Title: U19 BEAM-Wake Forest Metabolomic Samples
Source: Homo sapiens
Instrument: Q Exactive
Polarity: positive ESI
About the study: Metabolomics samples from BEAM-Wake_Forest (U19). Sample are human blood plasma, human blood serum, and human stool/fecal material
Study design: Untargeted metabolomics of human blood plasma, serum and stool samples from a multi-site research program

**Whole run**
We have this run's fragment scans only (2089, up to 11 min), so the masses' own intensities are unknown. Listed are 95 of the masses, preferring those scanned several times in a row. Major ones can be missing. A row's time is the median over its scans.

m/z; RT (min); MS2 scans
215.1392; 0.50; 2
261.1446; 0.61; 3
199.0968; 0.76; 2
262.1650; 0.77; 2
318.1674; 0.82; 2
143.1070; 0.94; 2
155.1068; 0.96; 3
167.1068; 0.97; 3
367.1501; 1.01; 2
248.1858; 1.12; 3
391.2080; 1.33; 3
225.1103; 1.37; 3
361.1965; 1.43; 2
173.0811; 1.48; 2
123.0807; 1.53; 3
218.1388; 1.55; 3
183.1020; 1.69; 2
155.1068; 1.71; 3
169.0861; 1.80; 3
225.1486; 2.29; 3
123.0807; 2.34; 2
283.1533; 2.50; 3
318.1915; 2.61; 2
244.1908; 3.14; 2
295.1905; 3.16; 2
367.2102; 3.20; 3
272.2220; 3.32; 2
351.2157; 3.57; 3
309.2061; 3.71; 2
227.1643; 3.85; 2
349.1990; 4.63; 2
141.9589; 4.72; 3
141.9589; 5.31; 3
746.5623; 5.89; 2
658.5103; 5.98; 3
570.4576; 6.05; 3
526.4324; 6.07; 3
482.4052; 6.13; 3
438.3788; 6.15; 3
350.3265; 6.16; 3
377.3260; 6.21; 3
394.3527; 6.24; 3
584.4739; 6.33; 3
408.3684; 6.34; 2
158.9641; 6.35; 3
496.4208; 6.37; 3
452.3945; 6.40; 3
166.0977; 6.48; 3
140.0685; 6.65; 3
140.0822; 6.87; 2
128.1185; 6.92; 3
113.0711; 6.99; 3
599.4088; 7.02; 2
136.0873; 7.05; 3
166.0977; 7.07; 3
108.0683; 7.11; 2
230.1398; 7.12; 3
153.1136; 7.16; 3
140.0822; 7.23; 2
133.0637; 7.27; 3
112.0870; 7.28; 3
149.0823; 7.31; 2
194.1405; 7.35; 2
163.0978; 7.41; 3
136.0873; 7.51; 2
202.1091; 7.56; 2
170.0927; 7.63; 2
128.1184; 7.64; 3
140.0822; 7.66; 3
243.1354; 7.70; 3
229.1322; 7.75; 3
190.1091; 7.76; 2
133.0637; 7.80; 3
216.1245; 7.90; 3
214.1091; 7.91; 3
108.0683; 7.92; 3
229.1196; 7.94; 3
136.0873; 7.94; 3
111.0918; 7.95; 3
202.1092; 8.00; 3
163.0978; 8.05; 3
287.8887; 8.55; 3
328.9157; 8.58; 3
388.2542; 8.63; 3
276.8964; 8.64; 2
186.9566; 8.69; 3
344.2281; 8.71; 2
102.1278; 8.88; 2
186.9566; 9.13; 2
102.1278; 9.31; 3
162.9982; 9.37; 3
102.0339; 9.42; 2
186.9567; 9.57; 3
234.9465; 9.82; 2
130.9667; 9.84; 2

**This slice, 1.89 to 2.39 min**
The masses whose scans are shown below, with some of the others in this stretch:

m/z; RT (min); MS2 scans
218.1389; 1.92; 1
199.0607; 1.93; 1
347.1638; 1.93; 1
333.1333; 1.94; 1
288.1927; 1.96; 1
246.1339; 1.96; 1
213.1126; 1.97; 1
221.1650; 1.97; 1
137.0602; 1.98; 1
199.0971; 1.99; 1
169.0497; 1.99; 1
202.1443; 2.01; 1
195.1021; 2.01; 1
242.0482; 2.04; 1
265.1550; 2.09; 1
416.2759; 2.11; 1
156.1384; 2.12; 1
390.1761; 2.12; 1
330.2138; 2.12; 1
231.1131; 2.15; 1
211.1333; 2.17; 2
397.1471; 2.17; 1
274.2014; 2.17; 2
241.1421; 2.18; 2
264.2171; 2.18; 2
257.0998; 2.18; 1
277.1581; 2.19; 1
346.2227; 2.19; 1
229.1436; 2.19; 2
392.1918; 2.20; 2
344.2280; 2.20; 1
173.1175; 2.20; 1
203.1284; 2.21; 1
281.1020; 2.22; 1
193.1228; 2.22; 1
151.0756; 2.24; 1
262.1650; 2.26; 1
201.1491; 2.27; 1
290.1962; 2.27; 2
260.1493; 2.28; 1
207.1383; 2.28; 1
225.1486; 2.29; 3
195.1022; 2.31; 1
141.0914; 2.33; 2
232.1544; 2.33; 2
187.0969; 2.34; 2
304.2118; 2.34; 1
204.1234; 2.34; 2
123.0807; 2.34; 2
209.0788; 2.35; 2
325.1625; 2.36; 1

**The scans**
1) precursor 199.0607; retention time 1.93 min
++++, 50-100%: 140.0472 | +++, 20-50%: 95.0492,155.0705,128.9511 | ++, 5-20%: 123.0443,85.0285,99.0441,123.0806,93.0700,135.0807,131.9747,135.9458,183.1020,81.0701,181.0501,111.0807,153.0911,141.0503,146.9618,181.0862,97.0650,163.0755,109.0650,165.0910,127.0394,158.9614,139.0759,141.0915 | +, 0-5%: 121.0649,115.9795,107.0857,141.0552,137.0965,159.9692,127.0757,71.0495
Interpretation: Tentatively Syringic acid, COc1cc(C(=O)O)cc(OC)c1O or a related isomer (C9H10O5, [M+H]+).
Ranked candidates for C9H10O5 [M+H]+: Syringic acid, COc1cc(C(=O)O)cc(OC)c1O, p=27% | 3-Hydroxy-4,5-dimethoxybenzoic acid, COc1cc(C(=O)O)cc(O)c1OC, p=12% | none of these, p=61%
Peak assignments: 71.0495 C4H7O+ loss of C5H4O4 | 81.0701 C6H9+ loss of C3H2O5 | 85.0285 C4H5O2+ loss of C5H6O3 | 93.0700 C7H9+ loss of C2H2O5 | 95.0492 C6H7O+ loss of C3H4O4 | 97.0650 C6H9O+ loss of C3H2O4 | 99.0441 C5H7O2+ loss of C4H4O3 | 109.0650 C7H9O+ loss of C2H2O4 | 111.0807 C7H11O+ loss of C2O4 | 121.0649 C8H9O+ loss of CH2O4 | 123.0443 C7H7O2+ loss of C2H4O3 | 127.0394 C6H7O3+ loss of C3H4O2 | 127.0757 C7H11O2+ loss of C2O3 | 140.0472 C7H8O3+• | 141.0552 C7H9O3+ loss of C2H2O2 | 155.0705 C8H11O3+ loss of CO2 | 181.0501 C9H9O4+ loss of H2O

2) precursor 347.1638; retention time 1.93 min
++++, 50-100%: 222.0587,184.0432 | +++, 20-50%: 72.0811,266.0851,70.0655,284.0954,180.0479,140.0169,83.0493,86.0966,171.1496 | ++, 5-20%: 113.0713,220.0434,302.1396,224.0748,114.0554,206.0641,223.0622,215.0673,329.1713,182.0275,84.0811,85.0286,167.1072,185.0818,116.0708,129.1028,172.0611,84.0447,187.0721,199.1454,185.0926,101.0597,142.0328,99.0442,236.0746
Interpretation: Fragments with one fitting formula: 171.1496 C9H19N2O+, 167.1072 C10H15O2+, 129.1028 C6H13N2O+, 116.0708 C5H10NO2+, 114.0554 C5H8NO2+, 113.0713 C5H9N2O+, 101.0597 C5H9O2+, 99.0442 C5H7O2+, 86.0966 C5H12N+, 85.0286 C4H5O2+, 84.0811 C5H10N+, 84.0447 C4H6NO+, 83.0493 C5H7O+, 72.0811 C4H10N+, 70.0655 C4H8N+. Candidate ion formulas, none certain: C15H27N2O5S+, score 0.14.

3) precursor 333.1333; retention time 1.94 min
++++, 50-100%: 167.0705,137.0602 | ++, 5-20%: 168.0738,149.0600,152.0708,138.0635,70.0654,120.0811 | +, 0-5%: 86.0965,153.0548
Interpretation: The ion is C18H21O6+.
Peak assignments: 137.0602 C8H9O2+ loss of C10H12O4 | 149.0600 C9H9O2+ loss of C9H12O4 | 153.0548 C8H9O3+ loss of C10H12O3 | 167.0705 C9H11O3+ loss of C9H10O3

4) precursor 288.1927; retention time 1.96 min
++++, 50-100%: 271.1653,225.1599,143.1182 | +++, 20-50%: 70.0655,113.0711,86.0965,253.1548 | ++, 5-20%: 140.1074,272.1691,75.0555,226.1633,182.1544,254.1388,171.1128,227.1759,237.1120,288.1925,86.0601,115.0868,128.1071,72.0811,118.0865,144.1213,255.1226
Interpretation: C13H26N3O4+; most likely C13H25N3O4 as [M+H]+. No structure assigned.
Peak assignments: 70.0655 C4H8N+ | 72.0811 C4H10N+ | 75.0555 C2H7N2O+ | 86.0601 C4H8NO+ | 86.0965 C5H12N+ | 113.0711 C5H9N2O+ loss of C8H17NO3 | 115.0868 C5H11N2O+ loss of C8H15NO3 | 118.0865 C5H12NO2+ loss of C8H14N2O2 | 128.1071 C7H14NO+ loss of C6H12N2O3 | 140.1074 C8H14NO+ loss of C5H12N2O3 | 143.1182 C7H15N2O+ loss of C6H11NO3 | 171.1128 C8H15N2O2+ loss of C5H11NO2 | 182.1544 C11H20NO+ loss of C2H6N2O3 | 225.1599 C12H21N2O2+ loss of CH5NO2 | 227.1759 C12H23N2O2+ loss of CH3NO2 | 253.1548 C13H21N2O3+ loss of H2O + NH3 | 271.1653 C13H23N2O4+ loss of NH3 | 288.1925 precursor

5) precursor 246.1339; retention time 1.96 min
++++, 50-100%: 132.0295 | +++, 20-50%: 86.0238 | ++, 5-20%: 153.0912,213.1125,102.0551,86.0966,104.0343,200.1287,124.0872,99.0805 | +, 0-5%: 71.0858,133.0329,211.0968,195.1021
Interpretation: C11H20NO5+; most likely C11H19NO5 as [M+H]+. No structure assigned. Likely class: Carboxylic acids and derivatives.
Ranked candidates for C11H19NO5 [M+H]+: CCCCCC(=O)CC(NCC(=O)O)C(=O)O (in silico), p=21% | none of these, p=79%
Peak assignments: 71.0858 C5H11+ loss of C6H9NO5 | 86.0238 C3H4NO2+ loss of C8H16O3 | 86.0966 C5H12N+ loss of C6H8O5 | 99.0805 C6H11O+ loss of C5H9NO4 | 102.0551 C4H8NO2+ loss of C7H12O3 | 104.0343 C3H6NO3+ loss of C8H14O2 | 132.0295 C4H6NO4+ loss of C7H14O | 153.0912 C9H13O2+ loss of C2H7NO3 | 200.1287 C10H18NO3+ loss of CH2O2 | 211.0968 C11H15O4+ loss of H2O + NH3

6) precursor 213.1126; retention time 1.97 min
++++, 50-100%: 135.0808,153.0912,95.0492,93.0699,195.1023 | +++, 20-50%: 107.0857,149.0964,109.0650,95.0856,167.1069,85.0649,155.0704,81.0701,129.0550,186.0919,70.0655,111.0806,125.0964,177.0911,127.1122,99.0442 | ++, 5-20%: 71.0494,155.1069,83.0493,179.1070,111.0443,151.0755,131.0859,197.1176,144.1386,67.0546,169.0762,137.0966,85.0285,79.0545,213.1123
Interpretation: Precursor ion composition C11H17O4+; no structure assigned.
Peak assignments: 67.0546 C5H7+ loss of C6H10O4 | 71.0494 C4H7O+ loss of C7H10O3 | 79.0545 C6H7+ loss of C5H10O4 | 81.0701 C6H9+ loss of C5H8O4 | 83.0493 C5H7O+ loss of C6H10O3 | 85.0285 C4H5O2+ loss of C7H12O2 | 85.0649 C5H9O+ loss of C6H8O3 | 93.0699 C7H9+ loss of C4H8O4 | 95.0492 C6H7O+ loss of C5H10O3 | 95.0856 C7H11+ loss of C4H6O4 | 99.0442 C5H7O2+ loss of C6H10O2 | 107.0857 C8H11+ loss of C3H6O4 | 109.0650 C7H9O+ loss of C4H8O3 | 111.0443 C6H7O2+ loss of C5H10O2 | 111.0806 C7H11O+ loss of C4H6O3 | 125.0964 C8H13O+ loss of C3H4O3 | 127.1122 C8H15O+ loss of C3H2O3 | 129.0550 C6H9O3+ loss of C5H8O | 131.0859 C10H11+ | 135.0808 C9H11O+ loss of C2H6O3 | 137.0966 C9H13O+ loss of C2H4O3 | 149.0964 C10H13O+ loss of CH2O2 + H2O | 151.0755 C9H11O2+ loss of C2H6O2 | 153.0912 C9H13O2+ loss of C2H4O2 | 155.0704 C8H11O3+ loss of C3H6O | 155.1069 C9H15O2+ loss of C2H2O2 | 167.1069 C10H15O2+ loss of CH2O2 | 177.0911 C11H13O2+ loss of 2 H2O | 195.1023 C11H15O3+ loss of H2O | 213.1123 precursor

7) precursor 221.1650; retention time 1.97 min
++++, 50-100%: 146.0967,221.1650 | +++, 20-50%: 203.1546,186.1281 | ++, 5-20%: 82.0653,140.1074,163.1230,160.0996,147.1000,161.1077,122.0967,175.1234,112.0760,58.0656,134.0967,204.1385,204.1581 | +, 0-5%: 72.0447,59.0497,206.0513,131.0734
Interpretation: C13H21N2O+; most likely C13H20N2O as [M+H]+. No structure assigned.
Peak assignments: 58.0656 C3H8N+ loss of C10H13NO | 59.0497 C3H7O+ loss of C10H14N2 | 72.0447 C3H6NO+ loss of C10H15N | 82.0653 C5H8N+ loss of C8H13NO | 112.0760 C6H10NO+ loss of C7H11N | 122.0967 C8H12N+ loss of C5H9NO | 134.0967 C9H12N+ loss of C4H9NO | 140.1074 C8H14NO+ loss of C5H7N | 146.0967 C10H12N+ loss of C3H9NO | 160.0996 C10H12N2+• | 161.1077 C10H13N2+ loss of C3H8O | 163.1230 C10H15N2+ loss of C3H6O | 175.1234 C11H15N2+ loss of C2H6O | 186.1281 C13H16N+ loss of H2O + NH3 | 203.1546 C13H19N2+ loss of H2O | 204.1385 C13H18NO+ loss of NH3 | 221.1650 precursor

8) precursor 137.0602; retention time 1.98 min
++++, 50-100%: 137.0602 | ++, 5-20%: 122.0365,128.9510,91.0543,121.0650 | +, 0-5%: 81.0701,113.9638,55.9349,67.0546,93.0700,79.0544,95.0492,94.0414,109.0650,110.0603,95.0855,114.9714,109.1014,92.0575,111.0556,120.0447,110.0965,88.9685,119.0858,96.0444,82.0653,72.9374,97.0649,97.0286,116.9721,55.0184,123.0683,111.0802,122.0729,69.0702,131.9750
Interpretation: The ion is C8H9O2+.
Peak assignments: 55.0184 C3H3O+ loss of C5H6O | 67.0546 C5H7+ loss of C3H2O2 | 79.0544 C6H7+ loss of C2H2O2 | 81.0701 C6H9+ loss of C2O2 | 91.0543 C7H7+ loss of CH2O2 | 93.0700 C7H9+ loss of CO2 | 94.0414 C6H6O+• | 95.0492 C6H7O+ loss of C2H2O | 97.0286 C5H5O2+ loss of C3H4 | 109.0650 C7H9O+ loss of CO | 122.0365 C7H6O2+• | 137.0602 precursor

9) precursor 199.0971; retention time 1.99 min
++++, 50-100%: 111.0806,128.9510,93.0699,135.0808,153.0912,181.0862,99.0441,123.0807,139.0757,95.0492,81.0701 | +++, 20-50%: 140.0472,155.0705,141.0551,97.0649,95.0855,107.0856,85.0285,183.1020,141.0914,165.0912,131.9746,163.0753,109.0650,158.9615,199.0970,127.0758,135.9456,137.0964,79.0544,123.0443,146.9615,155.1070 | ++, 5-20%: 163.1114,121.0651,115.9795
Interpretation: The ion is C10H15O4+.
Peak assignments: 79.0544 C6H7+ loss of C4H8O4 | 81.0701 C6H9+ loss of C4H6O4 | 85.0285 C4H5O2+ loss of C6H10O2 | 93.0699 C7H9+ loss of C3H6O4 | 95.0492 C6H7O+ loss of C4H8O3 | 95.0855 C7H11+ loss of C3H4O4 | 97.0649 C6H9O+ loss of C4H6O3 | 99.0441 C5H7O2+ loss of C5H8O2 | 107.0856 C8H11+ loss of C2H4O4 | 109.0650 C7H9O+ loss of C3H6O3 | 111.0806 C7H11O+ loss of C3H4O3 | 121.0651 C8H9O+ loss of C2H6O3 | 123.0443 C7H7O2+ loss of C3H8O2 | 123.0807 C8H11O+ loss of C2H4O3 | 127.0758 C7H11O2+ loss of C3H4O2 | 135.0808 C9H11O+ loss of CH2O2 + H2O | 137.0964 C9H13O+ loss of CH2O3 | 139.0757 C8H11O2+ loss of C2H4O2 | 140.0472 C7H8O3+• | 141.0551 C7H9O3+ loss of C3H6O | 141.0914 C8H13O2+ loss of C2H2O2 | 153.0912 C9H13O2+ loss of CH2O2 | 155.0705 C8H11O3+ loss of C2H4O | 155.1070 C9H15O2+ loss of CO2 | 163.0753 C10H11O2+ loss of 2 H2O | 181.0862 C10H13O3+ loss of H2O | 199.0970 precursor

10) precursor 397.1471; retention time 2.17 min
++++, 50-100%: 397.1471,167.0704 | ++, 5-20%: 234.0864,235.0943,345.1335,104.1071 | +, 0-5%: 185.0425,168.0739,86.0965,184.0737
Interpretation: Tentatively Dihydrosyringin, COc1cc(CCCO)cc(OC)c1OC1OC(CO)C(O)C(O)C1O or a related isomer (C17H26O9, [M+Na]+).
Ranked candidates for C17H26O9 [M+Na]+: Dihydrosyringin, COc1cc(CCCO)cc(OC)c1OC1OC(CO)C(O)C(O)C1O, p=41% | none of these, p=59%
Peak assignments: 167.0704 C9H11O3+ | 185.0425 C6H10NaO5+ | 234.0864 C11H15NaO4+• | 235.0943 C11H16NaO4+ loss of C6H10O5 | 397.1471 precursor

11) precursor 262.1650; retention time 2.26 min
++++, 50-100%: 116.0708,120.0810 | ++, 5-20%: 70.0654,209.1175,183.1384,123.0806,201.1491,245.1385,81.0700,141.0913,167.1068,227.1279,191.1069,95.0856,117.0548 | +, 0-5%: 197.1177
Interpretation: Tentative composition C12H24NO5+.
Peak assignments: 70.0654 C4H8N+ loss of C8H16O5 | 81.0700 C6H9+ loss of C6H15NO5 | 95.0856 C7H11+ loss of C5H13NO5 | 116.0708 C5H10NO2+ loss of C7H14O3 | 117.0548 C5H9O3+ loss of C7H15NO2 | 120.0810 C8H10N+ | 123.0806 C8H11O+ | 141.0913 C8H13O2+ loss of C4H11NO3 | 167.1068 C10H15O2+ | 183.1384 C11H19O2+ loss of CH5NO3 | 191.1069 C12H15O2+ | 197.1177 C11H17O3+ | 201.1491 C11H21O3+ loss of CH3NO2 | 209.1175 C12H17O3+ loss of 2 H2O + NH3 | 227.1279 C12H19O4+ loss of H2O + NH3 | 245.1385 C12H21O5+ loss of NH3

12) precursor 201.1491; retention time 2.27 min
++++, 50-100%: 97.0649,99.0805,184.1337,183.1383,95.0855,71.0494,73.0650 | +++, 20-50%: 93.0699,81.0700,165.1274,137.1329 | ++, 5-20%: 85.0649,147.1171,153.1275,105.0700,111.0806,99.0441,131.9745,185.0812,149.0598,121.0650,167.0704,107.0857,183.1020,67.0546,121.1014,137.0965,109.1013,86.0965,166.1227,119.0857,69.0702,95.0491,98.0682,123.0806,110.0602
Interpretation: C11H21O3+; most likely C11H20O3 as [M+H]+. No structure assigned.
Peak assignments: 67.0546 C5H7+ loss of C6H14O3 | 69.0702 C5H9+ loss of C6H12O3 | 71.0494 C4H7O+ loss of C7H14O2 | 73.0650 C4H9O+ loss of C7H12O2 | 81.0700 C6H9+ loss of C5H12O3 | 85.0649 C5H9O+ loss of C6H12O2 | 93.0699 C7H9+ | 95.0491 C6H7O+ | 95.0855 C7H11+ loss of C4H10O3 | 97.0649 C6H9O+ loss of C5H12O2 | 99.0441 C5H7O2+ loss of C6H14O | 99.0805 C6H11O+ loss of C5H10O2 | 105.0700 C8H9+ | 107.0857 C8H11+ | 109.1013 C8H13+ loss of C3H8O3 | 111.0806 C7H11O+ loss of C4H10O2 | 119.0857 C9H11+ | 121.0650 C8H9O+ | 121.1014 C9H13+ | 123.0806 C8H11O+ | 137.0965 C9H13O+ | 137.1329 C10H17+ loss of CH2O2 + H2O | 147.1171 C11H15+ loss of 3 H2O | 153.1275 C10H17O+ loss of CH4O2 | 165.1274 C11H17O+ loss of 2 H2O | 183.1383 C11H19O2+ loss of H2O

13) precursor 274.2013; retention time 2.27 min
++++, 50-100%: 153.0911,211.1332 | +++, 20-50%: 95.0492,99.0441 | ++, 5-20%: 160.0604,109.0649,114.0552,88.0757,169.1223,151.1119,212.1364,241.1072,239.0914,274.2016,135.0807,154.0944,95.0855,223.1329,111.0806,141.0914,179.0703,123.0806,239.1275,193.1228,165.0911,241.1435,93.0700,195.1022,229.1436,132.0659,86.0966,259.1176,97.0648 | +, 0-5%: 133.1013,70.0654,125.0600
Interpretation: Tentative composition C14H28NO4+.
Peak assignments: 93.0700 C7H9+ | 95.0492 C6H7O+ | 95.0855 C7H11+ loss of C7H17NO4 | 97.0648 C6H9O+ loss of C8H19NO3 | 99.0441 C5H7O2+ loss of C9H21NO2 | 109.0649 C7H9O+ | 111.0806 C7H11O+ loss of C7H17NO3 | 123.0806 C8H11O+ | 125.0600 C7H9O2+ | 133.1013 C10H13+ | 135.0807 C9H11O+ | 141.0914 C8H13O2+ loss of C6H15NO2 | 160.0604 C6H10NO4+ loss of C8H18 | 169.1223 C10H17O2+ loss of C4H11NO2 | 193.1228 C12H17O2+ | 211.1332 C12H19O3+ | 229.1436 C12H21O4+ loss of C2H7N | 274.2016 precursor

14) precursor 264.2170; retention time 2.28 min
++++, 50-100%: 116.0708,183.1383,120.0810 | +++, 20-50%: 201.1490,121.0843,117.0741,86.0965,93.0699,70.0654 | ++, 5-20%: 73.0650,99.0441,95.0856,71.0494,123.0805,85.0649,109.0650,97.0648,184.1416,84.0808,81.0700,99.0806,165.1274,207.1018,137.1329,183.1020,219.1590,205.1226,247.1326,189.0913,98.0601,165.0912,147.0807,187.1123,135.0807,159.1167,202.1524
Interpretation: Tentative composition C13H30NO4+.
Peak assignments: 71.0494 C4H7O+ | 73.0650 C4H9O+ loss of C9H21NO3 | 81.0700 C6H9+ | 85.0649 C5H9O+ | 93.0699 C7H9+ | 95.0856 C7H11+ | 97.0648 C6H9O+ | 99.0441 C5H7O2+ | 99.0806 C6H11O+ | 109.0650 C7H9O+ | 123.0805 C8H11O+ | 135.0807 C9H11O+ | 137.1329 C10H17+ | 165.1274 C11H17O+ | 183.1383 C11H19O2+ | 201.1490 C11H21O3+ | 219.1590 C11H23O4+ loss of C2H7N

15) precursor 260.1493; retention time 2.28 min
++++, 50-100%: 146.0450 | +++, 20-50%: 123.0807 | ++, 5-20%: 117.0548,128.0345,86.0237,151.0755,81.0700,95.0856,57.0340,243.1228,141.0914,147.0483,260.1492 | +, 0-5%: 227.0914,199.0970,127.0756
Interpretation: C12H22NO5+; most likely C12H21NO5 as [M+H]+. No structure assigned. Likely class: Carboxylic acids and derivatives.
Peak assignments: 57.0340 C3H5O+ | 81.0700 C6H9+ loss of C6H13NO5 | 86.0237 C3H4NO2+ loss of C9H18O3 | 95.0856 C7H11+ loss of C5H11NO5 | 117.0548 C5H9O3+ loss of C7H13NO2 | 123.0807 C8H11O+ loss of C4H11NO4 | 127.0756 C7H11O2+ loss of C5H11NO3 | 128.0345 C5H6NO3+ loss of C7H16O2 | 141.0914 C8H13O2+ loss of C4H9NO3 | 146.0450 C5H8NO4+ loss of C7H14O | 151.0755 C9H11O2+ | 199.0970 C10H15O4+ loss of C2H7NO | 243.1228 C12H19O5+ loss of NH3 | 260.1492 precursor

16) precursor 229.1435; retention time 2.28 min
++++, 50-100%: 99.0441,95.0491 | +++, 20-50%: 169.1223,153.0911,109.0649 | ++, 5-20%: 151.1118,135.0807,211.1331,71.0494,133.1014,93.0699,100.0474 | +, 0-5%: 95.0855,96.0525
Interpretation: C12H21O4+; most likely C12H20O4 as [M+H]+. No structure assigned.
Peak assignments: 71.0494 C4H7O+ loss of C8H14O3 | 93.0699 C7H9+ loss of C5H12O4 | 95.0491 C6H7O+ loss of C6H14O3 | 95.0855 C7H11+ loss of C5H10O4 | 99.0441 C5H7O2+ loss of C7H14O2 | 109.0649 C7H9O+ loss of C5H12O3 | 133.1014 C10H13+ | 135.0807 C9H11O+ | 151.1118 C10H15O+ loss of C2H6O3 | 153.0911 C9H13O2+ loss of C3H8O2 | 169.1223 C10H17O2+ loss of C2H4O2 | 211.1331 C12H19O3+ loss of H2O

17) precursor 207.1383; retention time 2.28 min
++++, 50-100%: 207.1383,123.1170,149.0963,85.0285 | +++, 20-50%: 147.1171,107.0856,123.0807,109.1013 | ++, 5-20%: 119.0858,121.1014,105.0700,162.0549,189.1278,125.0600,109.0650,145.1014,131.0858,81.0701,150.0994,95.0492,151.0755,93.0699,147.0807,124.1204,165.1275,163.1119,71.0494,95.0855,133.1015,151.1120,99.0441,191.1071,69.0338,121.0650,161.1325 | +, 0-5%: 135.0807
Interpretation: The ion is C13H19O2+.
Peak assignments: 69.0338 C4H5O+ loss of C9H14O | 71.0494 C4H7O+ loss of C9H12O | 81.0701 C6H9+ loss of C7H10O2 | 85.0285 C4H5O2+ loss of C9H14 | 93.0699 C7H9+ loss of C6H10O2 | 95.0492 C6H7O+ loss of C7H12O | 95.0855 C7H11+ loss of C6H8O2 | 99.0441 C5H7O2+ loss of C8H12 | 105.0700 C8H9+ loss of C5H10O2 | 107.0856 C8H11+ loss of C5H8O2 | 109.0650 C7H9O+ loss of C6H10O | 109.1013 C8H13+ loss of C5H6O2 | 119.0858 C9H11+ loss of C4H8O2 | 121.0650 C8H9O+ loss of C5H10O | 121.1014 C9H13+ loss of C4H6O2 | 123.0807 C8H11O+ loss of C5H8O | 123.1170 C9H15+ loss of C4H4O2 | 125.0600 C7H9O2+ loss of C6H10 | 131.0858 C10H11+ loss of C3H8O2 | 133.1015 C10H13+ loss of C3H6O2 | 135.0807 C9H11O+ loss of C4H8O | 145.1014 C11H13+ loss of C2H6O2 | 147.0807 C10H11O+ loss of C3H8O | 147.1171 C11H15+ loss of C2H4O2 | 149.0963 C10H13O+ loss of C3H6O | 151.0755 C9H11O2+ loss of C4H8 | 151.1120 C10H15O+ loss of C3H4O | 161.1325 C12H17+ loss of CH2O2 | 163.1119 C11H15O+ loss of C2H4O | 165.1275 C11H17O+ loss of C2H2O | 189.1278 C13H17O+ loss of H2O | 191.1071 C12H15O2+ loss of CH4 | 207.1383 precursor

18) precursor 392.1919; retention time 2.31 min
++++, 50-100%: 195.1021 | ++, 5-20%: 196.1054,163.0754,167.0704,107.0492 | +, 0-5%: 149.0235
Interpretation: Elutes with scan 10, and the two masses fit one molecule, C17H26O9, as [M+Na]+ there and [M+NH4]+ here. That would make the ion C17H30NO9+.
Peak assignments: 107.0492 C7H7O+ | 149.0235 C8H5O3+ | 163.0754 C10H11O2+ | 167.0704 C9H11O3+ | 195.1021 C11H15O3+ loss of C6H15NO6

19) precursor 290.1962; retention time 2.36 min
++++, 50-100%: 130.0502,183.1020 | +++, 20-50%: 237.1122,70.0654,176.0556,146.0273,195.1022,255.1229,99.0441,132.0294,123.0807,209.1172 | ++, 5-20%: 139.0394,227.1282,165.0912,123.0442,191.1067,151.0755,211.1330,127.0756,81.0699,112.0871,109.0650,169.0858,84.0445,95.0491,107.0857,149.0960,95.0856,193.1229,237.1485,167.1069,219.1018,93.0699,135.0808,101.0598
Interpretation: Tentative composition C14H28NO5+. A better scan would help confirm this.
Peak assignments: 70.0654 C4H8N+ | 81.0699 C6H9+ | 84.0445 C4H6NO+ | 93.0699 C7H9+ | 95.0491 C6H7O+ | 95.0856 C7H11+ loss of C7H17NO5 | 99.0441 C5H7O2+ loss of C9H21NO3 | 101.0598 C5H9O2+ loss of C9H19NO3 | 107.0857 C8H11+ | 109.0650 C7H9O+ | 123.0442 C7H7O2+ | 123.0807 C8H11O+ | 127.0756 C7H11O2+ loss of C7H17NO3 | 130.0502 C5H8NO3+ loss of C9H20O2 | 132.0294 C4H6NO4+ loss of C10H22O | 135.0808 C9H11O+ | 139.0394 C7H7O3+ | 149.0960 C10H13O+ | 151.0755 C9H11O2+ | 176.0556 C6H10NO5+ loss of C8H18 | 191.1067 C12H15O2+ | 193.1229 C12H17O2+ | 195.1022 C11H15O3+ | 209.1172 C12H17O3+ | 211.1330 C12H19O3+ | 227.1282 C12H19O4+ | 237.1485 C14H21O3+ loss of 2 H2O + NH3

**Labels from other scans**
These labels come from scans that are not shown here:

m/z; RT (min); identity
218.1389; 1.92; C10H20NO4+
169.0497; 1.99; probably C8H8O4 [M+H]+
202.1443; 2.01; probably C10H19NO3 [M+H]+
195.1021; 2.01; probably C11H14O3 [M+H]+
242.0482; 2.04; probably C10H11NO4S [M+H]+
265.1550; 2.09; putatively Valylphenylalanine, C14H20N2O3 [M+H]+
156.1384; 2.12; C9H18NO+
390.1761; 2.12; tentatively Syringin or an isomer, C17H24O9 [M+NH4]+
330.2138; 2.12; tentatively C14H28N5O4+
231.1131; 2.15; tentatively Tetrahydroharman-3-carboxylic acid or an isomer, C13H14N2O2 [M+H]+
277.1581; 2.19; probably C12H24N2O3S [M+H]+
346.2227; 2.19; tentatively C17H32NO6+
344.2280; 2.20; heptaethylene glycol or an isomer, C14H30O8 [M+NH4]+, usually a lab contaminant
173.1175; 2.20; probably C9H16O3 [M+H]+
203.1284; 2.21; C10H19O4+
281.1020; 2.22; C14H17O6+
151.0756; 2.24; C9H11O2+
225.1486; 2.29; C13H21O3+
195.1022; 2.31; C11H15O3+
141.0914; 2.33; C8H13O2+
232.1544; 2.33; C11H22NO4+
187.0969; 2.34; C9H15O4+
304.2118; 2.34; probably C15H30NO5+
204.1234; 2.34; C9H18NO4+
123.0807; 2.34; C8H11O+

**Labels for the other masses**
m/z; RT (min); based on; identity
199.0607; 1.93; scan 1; tentatively Syringic acid or an isomer, C9H10O5 [M+H]+
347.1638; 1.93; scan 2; not assigned
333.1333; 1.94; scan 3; C18H21O6+
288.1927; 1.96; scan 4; probably C13H25N3O4 [M+H]+
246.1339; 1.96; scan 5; probably C11H19NO5 [M+H]+
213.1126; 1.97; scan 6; C11H17O4+
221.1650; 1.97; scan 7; probably C13H20N2O [M+H]+
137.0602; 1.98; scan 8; C8H9O2+
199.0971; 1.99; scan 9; C10H15O4+
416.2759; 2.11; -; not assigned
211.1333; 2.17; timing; probably [M+H-H2O]+ of the molecule that gives 229.1436 (C12H20O4)
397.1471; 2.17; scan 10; tentatively Dihydrosyringin or an isomer, C17H26O9 [M+Na]+
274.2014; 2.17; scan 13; tentatively C14H28NO4+
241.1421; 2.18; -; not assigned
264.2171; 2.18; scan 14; tentatively C13H30NO4+
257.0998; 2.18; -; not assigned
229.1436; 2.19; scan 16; probably C12H20O4 [M+H]+
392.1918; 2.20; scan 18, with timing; probably [M+NH4]+ of the molecule that gives 397.1471 (tentatively Dihydrosyringin or an isomer)
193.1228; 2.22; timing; probably [M+H-2H2O]+ of the molecule that gives 229.1436 (C12H20O4)
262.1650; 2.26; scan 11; tentatively C12H24NO5+
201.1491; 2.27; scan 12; probably C11H20O3 [M+H]+
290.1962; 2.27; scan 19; tentatively C14H28NO5+
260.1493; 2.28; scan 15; probably C12H21NO5 [M+H]+
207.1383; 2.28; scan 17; C13H19O2+
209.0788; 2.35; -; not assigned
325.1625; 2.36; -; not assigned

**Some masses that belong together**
- At 2.17 min, 2 masses probably come from one molecule, tentatively Dihydrosyringin or an isomer (C17H26O9): 397.1471 [M+Na]+ and 392.1918 [M+NH4]+.
- At 2.19 min, 3 masses probably come from one molecule, C12H20O4: 229.1436 [M+H]+, 211.1333 [M+H-H2O]+ and 193.1228 [M+H-2H2O]+.